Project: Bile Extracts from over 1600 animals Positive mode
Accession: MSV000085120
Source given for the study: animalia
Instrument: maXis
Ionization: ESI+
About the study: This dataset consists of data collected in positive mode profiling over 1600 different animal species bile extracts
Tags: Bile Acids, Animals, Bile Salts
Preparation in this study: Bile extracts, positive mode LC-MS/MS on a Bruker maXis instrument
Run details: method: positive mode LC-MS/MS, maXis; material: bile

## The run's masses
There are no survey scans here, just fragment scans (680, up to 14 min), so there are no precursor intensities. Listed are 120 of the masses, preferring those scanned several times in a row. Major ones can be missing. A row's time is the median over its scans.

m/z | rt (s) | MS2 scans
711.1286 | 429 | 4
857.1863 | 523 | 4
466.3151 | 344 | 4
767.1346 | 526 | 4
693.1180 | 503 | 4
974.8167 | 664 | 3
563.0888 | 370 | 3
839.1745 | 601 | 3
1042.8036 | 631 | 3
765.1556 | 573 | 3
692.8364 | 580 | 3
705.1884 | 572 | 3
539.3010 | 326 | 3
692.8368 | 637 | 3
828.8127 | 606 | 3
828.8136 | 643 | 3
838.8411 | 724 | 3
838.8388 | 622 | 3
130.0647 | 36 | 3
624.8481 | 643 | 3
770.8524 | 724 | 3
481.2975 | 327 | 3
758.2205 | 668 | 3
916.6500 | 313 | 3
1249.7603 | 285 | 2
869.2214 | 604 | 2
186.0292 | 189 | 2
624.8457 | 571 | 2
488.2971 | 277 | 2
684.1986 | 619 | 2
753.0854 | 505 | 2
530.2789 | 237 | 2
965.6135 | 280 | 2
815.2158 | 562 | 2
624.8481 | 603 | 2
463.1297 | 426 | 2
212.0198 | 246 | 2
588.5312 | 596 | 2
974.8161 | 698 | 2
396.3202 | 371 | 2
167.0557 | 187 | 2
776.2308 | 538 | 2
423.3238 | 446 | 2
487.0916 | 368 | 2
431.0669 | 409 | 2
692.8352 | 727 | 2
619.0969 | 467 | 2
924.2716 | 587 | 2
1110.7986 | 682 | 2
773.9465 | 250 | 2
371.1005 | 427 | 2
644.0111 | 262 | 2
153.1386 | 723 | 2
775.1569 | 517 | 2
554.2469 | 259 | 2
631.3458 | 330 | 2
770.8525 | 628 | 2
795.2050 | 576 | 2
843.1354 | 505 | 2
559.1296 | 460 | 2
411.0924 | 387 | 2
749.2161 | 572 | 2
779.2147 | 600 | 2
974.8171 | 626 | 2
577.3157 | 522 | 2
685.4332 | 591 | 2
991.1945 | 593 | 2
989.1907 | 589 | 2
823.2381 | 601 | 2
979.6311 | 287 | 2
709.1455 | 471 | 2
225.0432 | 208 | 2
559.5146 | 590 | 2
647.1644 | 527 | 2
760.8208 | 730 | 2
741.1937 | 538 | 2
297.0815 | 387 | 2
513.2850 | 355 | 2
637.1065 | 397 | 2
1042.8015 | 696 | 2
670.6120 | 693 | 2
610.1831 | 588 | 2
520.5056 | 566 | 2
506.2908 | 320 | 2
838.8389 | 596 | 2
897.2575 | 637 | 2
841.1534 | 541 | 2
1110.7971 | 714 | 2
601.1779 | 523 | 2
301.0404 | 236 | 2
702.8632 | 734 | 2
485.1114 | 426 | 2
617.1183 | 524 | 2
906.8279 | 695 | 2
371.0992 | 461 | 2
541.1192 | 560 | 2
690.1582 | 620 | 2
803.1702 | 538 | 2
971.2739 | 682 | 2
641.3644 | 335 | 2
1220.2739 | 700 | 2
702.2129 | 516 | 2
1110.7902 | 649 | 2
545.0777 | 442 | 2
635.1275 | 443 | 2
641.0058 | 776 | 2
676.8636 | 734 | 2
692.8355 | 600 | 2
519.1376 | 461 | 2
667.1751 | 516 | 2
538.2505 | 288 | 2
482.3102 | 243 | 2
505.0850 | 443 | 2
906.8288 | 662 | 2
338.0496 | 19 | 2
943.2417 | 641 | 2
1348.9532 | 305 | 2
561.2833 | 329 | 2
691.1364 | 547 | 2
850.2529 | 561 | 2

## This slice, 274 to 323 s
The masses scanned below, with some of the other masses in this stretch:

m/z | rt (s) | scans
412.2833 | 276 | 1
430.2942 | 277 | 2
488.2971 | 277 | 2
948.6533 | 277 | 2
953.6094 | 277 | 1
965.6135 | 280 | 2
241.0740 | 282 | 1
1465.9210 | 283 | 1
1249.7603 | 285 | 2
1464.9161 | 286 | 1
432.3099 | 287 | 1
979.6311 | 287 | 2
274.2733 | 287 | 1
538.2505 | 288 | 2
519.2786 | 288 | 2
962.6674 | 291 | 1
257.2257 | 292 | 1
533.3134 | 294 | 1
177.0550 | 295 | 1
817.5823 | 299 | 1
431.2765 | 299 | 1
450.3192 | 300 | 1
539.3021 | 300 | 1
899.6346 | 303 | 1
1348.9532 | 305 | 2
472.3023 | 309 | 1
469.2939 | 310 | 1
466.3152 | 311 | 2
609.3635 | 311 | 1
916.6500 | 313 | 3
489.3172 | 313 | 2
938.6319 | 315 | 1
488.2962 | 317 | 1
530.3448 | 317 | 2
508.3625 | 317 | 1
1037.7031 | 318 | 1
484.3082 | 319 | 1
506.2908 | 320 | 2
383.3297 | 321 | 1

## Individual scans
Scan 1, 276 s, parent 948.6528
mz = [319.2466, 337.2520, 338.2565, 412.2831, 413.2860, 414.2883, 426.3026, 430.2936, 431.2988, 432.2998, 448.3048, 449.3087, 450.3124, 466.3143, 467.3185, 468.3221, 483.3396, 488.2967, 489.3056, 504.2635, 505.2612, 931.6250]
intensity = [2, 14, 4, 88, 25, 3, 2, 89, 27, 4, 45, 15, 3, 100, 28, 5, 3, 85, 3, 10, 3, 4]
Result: Best ion formula, uncertain: C52H90N3O12+. This ion alone may not settle the call. (p = 0.80).
Peaks:
- 504.2635 C33H34N3O2+
- 448.3048 C26H42NO5+
- 412.2831 C26H38NO3+
- 337.2520 C24H33O+

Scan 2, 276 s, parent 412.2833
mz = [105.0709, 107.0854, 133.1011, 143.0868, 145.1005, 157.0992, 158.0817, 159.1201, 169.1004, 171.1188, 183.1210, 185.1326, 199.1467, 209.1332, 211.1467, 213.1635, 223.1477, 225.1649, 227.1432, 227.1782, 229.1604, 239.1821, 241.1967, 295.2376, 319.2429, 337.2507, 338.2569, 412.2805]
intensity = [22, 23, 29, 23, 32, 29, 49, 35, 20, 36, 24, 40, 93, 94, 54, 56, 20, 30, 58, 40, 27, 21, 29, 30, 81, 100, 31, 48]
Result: Likely formula C26H41NO5 ([M+H-2H2O]+, ion C26H38NO3+). (p = 0.87).
Peaks:
- 412.2805 C26H38NO3+ precursor
- 337.2507 C24H33O+ (loss of C2H5NO2)
- 319.2429 C24H31+ (loss of C2H7NO3)
- 227.1782 C17H23+
- 227.1432 C16H19O+
- 225.1649 C17H21+
- 223.1477 C17H19+
- 213.1635 C16H21+
- 211.1467 C16H19+
- 209.1332 C16H17+
- 185.1326 C14H17+
- 169.1004 C13H13+
- 158.0817 C7H12NO3+
- 145.1005 C11H13+
- 133.1011 C10H13+
- 107.0854 C8H11+
- 105.0709 C8H9+

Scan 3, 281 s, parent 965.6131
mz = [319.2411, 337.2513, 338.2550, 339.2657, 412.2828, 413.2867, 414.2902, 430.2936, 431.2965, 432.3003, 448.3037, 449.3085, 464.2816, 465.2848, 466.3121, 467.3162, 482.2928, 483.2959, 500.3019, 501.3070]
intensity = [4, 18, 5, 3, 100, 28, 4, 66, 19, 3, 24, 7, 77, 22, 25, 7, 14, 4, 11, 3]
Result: Best ion formula, uncertain: C54H93O10S2+. This ion alone may not settle the call. (p = 0.59).
Peaks:
- 337.2513 C24H33O+

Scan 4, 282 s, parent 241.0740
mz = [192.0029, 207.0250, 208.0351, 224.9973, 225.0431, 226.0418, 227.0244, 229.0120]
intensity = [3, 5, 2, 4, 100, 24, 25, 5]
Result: Likely siloxane background ion. (p = 0.95)

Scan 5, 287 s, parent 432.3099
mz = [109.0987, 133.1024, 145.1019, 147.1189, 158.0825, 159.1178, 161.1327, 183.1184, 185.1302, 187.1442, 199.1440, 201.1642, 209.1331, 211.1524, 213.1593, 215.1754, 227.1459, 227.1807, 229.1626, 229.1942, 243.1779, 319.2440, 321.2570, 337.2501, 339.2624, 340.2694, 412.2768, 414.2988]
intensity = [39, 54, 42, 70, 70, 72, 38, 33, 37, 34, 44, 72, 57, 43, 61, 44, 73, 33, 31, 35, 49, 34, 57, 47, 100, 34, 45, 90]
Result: Composition C26H42NO4+; not identified further. Some main peaks are unassigned, so the spectrum may be mixed.

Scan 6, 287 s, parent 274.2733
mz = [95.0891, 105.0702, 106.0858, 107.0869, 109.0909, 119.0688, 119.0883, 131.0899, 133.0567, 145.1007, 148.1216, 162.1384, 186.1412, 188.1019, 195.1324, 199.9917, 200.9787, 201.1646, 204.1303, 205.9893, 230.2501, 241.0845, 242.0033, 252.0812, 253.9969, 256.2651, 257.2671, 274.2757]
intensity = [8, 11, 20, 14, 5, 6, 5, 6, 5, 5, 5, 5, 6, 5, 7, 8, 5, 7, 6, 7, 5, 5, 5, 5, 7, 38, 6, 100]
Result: Best ion formula, uncertain: C16H36NO2+.

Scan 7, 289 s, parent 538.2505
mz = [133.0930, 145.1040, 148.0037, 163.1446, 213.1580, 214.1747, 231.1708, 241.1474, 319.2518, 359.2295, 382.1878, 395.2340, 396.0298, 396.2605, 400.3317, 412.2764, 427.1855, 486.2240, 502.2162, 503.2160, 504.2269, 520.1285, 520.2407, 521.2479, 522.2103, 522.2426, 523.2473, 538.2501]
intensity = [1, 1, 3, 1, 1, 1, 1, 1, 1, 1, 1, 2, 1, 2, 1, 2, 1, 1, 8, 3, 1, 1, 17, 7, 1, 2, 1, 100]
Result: Precursor loses H2O to 520.2407, H2O + NH3 to 503.2160.

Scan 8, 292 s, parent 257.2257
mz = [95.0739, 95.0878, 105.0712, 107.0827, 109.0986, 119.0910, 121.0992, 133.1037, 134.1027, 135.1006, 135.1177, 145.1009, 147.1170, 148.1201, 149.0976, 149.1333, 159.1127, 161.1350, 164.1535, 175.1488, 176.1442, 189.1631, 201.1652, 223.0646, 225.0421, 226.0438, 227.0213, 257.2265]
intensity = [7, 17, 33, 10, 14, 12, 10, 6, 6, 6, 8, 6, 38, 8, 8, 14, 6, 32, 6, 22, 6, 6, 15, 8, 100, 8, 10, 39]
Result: Best ion formula, uncertain: C19H29+. Some main peaks are unassigned, so the spectrum may be mixed.

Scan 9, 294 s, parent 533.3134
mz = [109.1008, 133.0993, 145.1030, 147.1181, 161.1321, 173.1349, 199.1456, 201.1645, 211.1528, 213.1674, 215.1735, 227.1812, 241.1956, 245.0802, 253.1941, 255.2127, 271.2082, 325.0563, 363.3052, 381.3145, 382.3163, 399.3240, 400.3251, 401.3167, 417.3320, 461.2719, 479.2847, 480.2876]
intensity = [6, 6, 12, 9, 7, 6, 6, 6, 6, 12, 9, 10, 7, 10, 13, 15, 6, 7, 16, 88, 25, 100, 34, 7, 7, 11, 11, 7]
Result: Composition C27H49O8S+; not identified further. This scan alone may not settle the call. Some main peaks are unassigned, so the spectrum may be mixed.

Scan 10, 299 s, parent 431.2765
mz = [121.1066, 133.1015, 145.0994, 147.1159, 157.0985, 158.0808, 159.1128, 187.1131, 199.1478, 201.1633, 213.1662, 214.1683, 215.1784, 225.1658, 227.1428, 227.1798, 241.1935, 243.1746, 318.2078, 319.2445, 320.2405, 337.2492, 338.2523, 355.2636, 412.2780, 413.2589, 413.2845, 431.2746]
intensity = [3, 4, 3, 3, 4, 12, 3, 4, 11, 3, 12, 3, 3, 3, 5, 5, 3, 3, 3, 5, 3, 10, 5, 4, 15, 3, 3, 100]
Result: Best ion formula, uncertain: C24H40NaO5+. This scan alone may not settle the call.

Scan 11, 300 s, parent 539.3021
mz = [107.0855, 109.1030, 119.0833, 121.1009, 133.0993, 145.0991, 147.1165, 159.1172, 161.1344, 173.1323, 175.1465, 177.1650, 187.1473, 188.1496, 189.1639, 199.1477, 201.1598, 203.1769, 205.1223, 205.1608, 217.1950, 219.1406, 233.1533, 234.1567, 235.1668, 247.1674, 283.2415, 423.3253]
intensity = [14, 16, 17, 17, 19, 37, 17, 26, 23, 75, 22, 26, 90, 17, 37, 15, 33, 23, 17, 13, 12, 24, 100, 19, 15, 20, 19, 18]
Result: Likely formula C27H48O7S ([M+Na]+, ion C27H48NaO7S+). (p = 0.87). Class: Steroids and steroid derivatives. This scan alone may not settle the call.
Peaks:
- 423.3253 C24H48NaO2S+
- 283.2415 C21H31+
- 247.1674 C14H24NaO2+
- 235.1668 C13H24NaO2+
- 233.1533 C15H21O2+
- 219.1406 C11H23O2S+
- 217.1950 C16H25+
- 205.1608 C11H25OS+
- 205.1223 C13H17O2+
- 199.1477 C15H19+
- 189.1639 C14H21+
- 187.1473 C14H19+
- 173.1323 C13H17+
- 159.1172 C12H15+
- 147.1165 C11H15+
- 121.1009 C9H13+
- 107.0855 C8H11+

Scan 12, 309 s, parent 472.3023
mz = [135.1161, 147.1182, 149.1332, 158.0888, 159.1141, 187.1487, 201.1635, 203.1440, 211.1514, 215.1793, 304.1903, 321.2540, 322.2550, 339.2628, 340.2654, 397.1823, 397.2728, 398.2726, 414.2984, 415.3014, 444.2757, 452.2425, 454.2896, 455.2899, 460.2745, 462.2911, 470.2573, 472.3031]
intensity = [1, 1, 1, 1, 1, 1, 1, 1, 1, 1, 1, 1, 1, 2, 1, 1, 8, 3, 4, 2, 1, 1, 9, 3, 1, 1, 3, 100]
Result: Likely formula C26H43NO5 ([M+Na]+, ion C26H43NNaO5+). (p = 0.82). Class: Steroids and steroid derivatives. This scan alone may not settle the call.
Candidates for C26H43NO5 [M+Na]+, with the chance of each:
- 0.22 glycodeoxycholic acid, CC(CCC(=O)NCC(=O)O)C1CCC2C3CCC4CC(O)CCC4(C)C3CC(O)C12C
- 0.07 Glycohyodeoxycholic acid, CC(CCC(=O)NCC(=O)O)C1CCC2C3CC(O)C4CC(O)CCC4(C)C3CCC12C
- 0.04 Glycoursodeoxycholic acid, CC(CCC(=O)NCC(=O)O)C1CCC2C3C(O)CC4CC(O)CCC4(C)C3CCC12C
- 0.67 other
Peaks:
- 472.3031 C26H43NNaO5+ precursor
- 454.2896 C26H41NNaO4+ (loss of H2O)
- 304.1903 C18H26NO3+
- 215.1793 C16H23+
- 203.1440 C14H19O+
- 201.1635 C15H21+
- 187.1487 C14H19+
- 149.1332 C11H17+
- 135.1161 C10H15+

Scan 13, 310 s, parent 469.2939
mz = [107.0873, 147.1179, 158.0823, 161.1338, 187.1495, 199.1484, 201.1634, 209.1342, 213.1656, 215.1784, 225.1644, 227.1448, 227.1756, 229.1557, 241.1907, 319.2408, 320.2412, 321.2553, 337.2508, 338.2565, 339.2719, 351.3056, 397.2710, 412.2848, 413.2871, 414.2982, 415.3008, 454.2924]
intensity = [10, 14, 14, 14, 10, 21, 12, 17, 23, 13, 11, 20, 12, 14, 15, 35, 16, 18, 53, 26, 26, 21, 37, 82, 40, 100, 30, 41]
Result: Best ion formula, uncertain: C27H42NaO5+. This ion alone may not settle the call.

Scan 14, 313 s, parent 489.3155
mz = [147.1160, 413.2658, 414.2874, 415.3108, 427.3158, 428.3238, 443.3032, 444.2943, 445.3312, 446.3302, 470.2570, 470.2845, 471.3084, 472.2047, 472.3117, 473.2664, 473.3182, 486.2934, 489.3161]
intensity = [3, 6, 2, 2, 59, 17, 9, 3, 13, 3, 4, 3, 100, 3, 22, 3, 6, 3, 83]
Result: Likely formula C27H46O6 ([M+Na]+, ion C27H46NaO6+). (p = 0.96).
Candidates for C27H46O6 [M+Na]+, with the chance of each:
- 0.07 CC(CCC(O)C(C)C(=O)O)C1CCC2C3C(O)CC4CC(O)CCC4(C)C3CC(O)C12C
- 0.05 CC(CCCC(C)(O)C(=O)O)C1CCC2C3C(O)CC4CC(O)CCC4(C)C3CC(O)C12C
- 0.88 other
Peaks:
- 489.3161 C27H46NaO6+ precursor
- 471.3084 C27H44NaO5+ (loss of H2O)
- 445.3312 C26H46NaO4+ (loss of CO2)
- 428.3238 C26H45NaO3+•
- 427.3158 C26H44NaO3+ (loss of CH2O3)

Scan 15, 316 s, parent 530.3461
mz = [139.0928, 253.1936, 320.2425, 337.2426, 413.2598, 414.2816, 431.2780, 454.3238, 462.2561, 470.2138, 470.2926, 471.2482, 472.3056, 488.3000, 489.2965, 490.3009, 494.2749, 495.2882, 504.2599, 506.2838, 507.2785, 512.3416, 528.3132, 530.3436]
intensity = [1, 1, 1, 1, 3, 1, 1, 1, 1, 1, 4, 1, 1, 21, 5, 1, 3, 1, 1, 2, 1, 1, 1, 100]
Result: Best ion formula, uncertain: C29H49NNaO6+. This ion alone may not settle the call. (p = 0.77).
Peaks:
- 530.3436 C29H49NNaO6+ precursor
- 488.3000 C26H43NNaO6+ (loss of C3H6)
- 414.2816 C20H41NNaO6+

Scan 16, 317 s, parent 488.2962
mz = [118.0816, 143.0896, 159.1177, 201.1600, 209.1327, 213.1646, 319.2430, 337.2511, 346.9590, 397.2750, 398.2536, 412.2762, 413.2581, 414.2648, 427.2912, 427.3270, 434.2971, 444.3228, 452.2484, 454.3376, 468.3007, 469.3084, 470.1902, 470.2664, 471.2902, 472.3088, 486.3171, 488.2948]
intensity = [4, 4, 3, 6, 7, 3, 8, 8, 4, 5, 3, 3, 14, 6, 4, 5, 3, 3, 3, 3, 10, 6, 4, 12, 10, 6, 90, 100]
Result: Best ion formula, uncertain: C26H43NNaO6+. This scan alone may not settle the call.

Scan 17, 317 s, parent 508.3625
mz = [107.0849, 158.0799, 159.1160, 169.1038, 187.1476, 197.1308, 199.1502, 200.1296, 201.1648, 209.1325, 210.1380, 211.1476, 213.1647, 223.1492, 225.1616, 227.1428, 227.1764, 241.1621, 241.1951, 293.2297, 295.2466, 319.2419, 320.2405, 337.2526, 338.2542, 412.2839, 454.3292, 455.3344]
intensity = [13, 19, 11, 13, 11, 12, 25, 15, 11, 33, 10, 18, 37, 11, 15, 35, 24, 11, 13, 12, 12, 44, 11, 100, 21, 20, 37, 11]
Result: Composition C29H50NO6+; not identified further. This scan alone may not settle the call.

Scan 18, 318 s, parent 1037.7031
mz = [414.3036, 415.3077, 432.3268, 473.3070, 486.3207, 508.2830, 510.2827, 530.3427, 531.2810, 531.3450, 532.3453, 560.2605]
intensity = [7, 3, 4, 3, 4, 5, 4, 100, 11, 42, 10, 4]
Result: Best ion formula, uncertain: C58H98N2NaO12+. This ion alone may not settle the call. Some main peaks are unassigned, so the spectrum may be mixed.

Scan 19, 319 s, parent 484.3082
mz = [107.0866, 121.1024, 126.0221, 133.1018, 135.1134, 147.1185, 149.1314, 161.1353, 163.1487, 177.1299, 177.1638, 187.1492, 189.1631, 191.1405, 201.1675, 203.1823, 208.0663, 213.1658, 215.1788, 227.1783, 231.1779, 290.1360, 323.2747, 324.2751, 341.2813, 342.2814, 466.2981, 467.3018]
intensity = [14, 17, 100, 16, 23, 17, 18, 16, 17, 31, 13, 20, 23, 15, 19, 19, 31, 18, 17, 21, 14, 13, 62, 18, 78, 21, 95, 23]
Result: [M+H]+, C26H45NO5S, CC(CCC(=O)NCCS(=O)(=O)O)C1CCC2C3CCC4CC(O)CCC4(C)C3CCC12C, Taurolithocholic acid [level 2].
Peaks:
- 466.2981 C26H44NO4S+ (loss of H2O)
- 342.2814 C20H40NOS+
- 231.1779 C13H27OS+
- 227.1783 C17H23+
- 215.1788 C16H23+
- 213.1658 C13H25S+
- 203.1823 C12H27S+
- 201.1675 C12H25S+
- 189.1631 C14H21+
- 187.1492 C14H19+
- 177.1638 C13H21+
- 177.1299 C9H21OS+
- 163.1487 C12H19+
- 161.1353 C9H21S+
- 149.1314 C11H17+
- 133.1018 C10H13+
- 126.0221 C2H8NO3S+

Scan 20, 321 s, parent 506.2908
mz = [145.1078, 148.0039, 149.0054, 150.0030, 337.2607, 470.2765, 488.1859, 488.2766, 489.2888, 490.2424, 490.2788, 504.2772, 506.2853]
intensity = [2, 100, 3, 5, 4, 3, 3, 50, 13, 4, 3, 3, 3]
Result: Appears at about the same time as scan 19, and the two masses fit one molecule, C26H45NO5S, as [M+H]+ there and [M+Na]+ here. That would make the ion C26H45NNaO5S+.
Peaks:
- 506.2853 C26H45NNaO5S+ precursor
- 489.2888 C26H44NNaO4S+•
- 148.0039 C2H7NNaO3S+

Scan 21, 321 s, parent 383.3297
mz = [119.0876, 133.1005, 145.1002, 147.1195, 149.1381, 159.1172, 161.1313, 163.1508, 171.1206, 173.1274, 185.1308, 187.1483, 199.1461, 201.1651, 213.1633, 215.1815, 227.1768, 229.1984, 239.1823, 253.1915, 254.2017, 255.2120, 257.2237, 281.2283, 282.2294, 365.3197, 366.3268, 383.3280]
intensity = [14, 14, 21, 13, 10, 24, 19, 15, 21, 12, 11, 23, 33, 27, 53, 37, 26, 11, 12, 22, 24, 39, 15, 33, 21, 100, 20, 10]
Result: Composition C27H43O+; not identified further. This scan alone may not settle the call.

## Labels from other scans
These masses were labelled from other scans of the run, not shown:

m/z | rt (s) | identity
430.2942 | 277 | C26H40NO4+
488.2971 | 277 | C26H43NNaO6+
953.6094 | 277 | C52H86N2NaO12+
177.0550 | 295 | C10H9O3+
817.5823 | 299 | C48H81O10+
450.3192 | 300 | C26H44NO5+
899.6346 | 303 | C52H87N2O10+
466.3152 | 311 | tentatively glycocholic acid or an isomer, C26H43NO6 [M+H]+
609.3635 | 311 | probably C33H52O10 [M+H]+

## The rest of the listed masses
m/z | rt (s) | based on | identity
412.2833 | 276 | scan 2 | probably C26H41NO5 [M+H-2H2O]+
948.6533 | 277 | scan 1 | tentatively C52H90N3O12+
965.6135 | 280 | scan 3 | tentatively C54H93O10S2+
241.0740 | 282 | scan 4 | probably a siloxane background ion
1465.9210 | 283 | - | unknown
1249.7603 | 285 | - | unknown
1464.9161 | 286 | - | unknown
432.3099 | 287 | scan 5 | probably C26H42NO4+ (the spectrum may be mixed)
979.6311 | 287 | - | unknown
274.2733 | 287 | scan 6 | tentatively C16H36NO2+
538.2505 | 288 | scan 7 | unknown
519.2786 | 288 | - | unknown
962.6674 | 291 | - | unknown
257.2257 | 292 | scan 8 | tentatively C19H29+ (the spectrum may be mixed)
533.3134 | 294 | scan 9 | probably C27H49O8S+ (the spectrum may be mixed)
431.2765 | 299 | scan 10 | tentatively C24H40NaO5+
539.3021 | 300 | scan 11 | probably C27H48O7S [M+Na]+
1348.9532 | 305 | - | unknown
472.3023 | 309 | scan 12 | probably C26H43NO5 [M+Na]+
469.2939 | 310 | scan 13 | tentatively C27H42NaO5+
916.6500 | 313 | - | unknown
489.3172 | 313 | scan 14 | probably C27H46O6 [M+Na]+
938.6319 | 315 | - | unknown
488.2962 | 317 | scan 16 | tentatively C26H43NNaO6+
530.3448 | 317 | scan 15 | tentatively C29H49NNaO6+
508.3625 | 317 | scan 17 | probably C29H50NO6+
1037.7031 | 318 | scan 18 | tentatively C58H98N2NaO12+ (the spectrum may be mixed)
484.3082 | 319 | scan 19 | putatively Taurolithocholic acid, C26H45NO5S [M+H]+
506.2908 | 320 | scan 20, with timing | probably [M+Na]+ of the molecule that gives 484.3082 (putatively Taurolithocholic acid)
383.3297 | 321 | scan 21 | probably C27H43O+

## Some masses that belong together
- At 319 s, 2 masses probably come from one molecule, putatively Taurolithocholic acid (C26H45NO5S): 484.3082 [M+H]+ and 506.2908 [M+Na]+.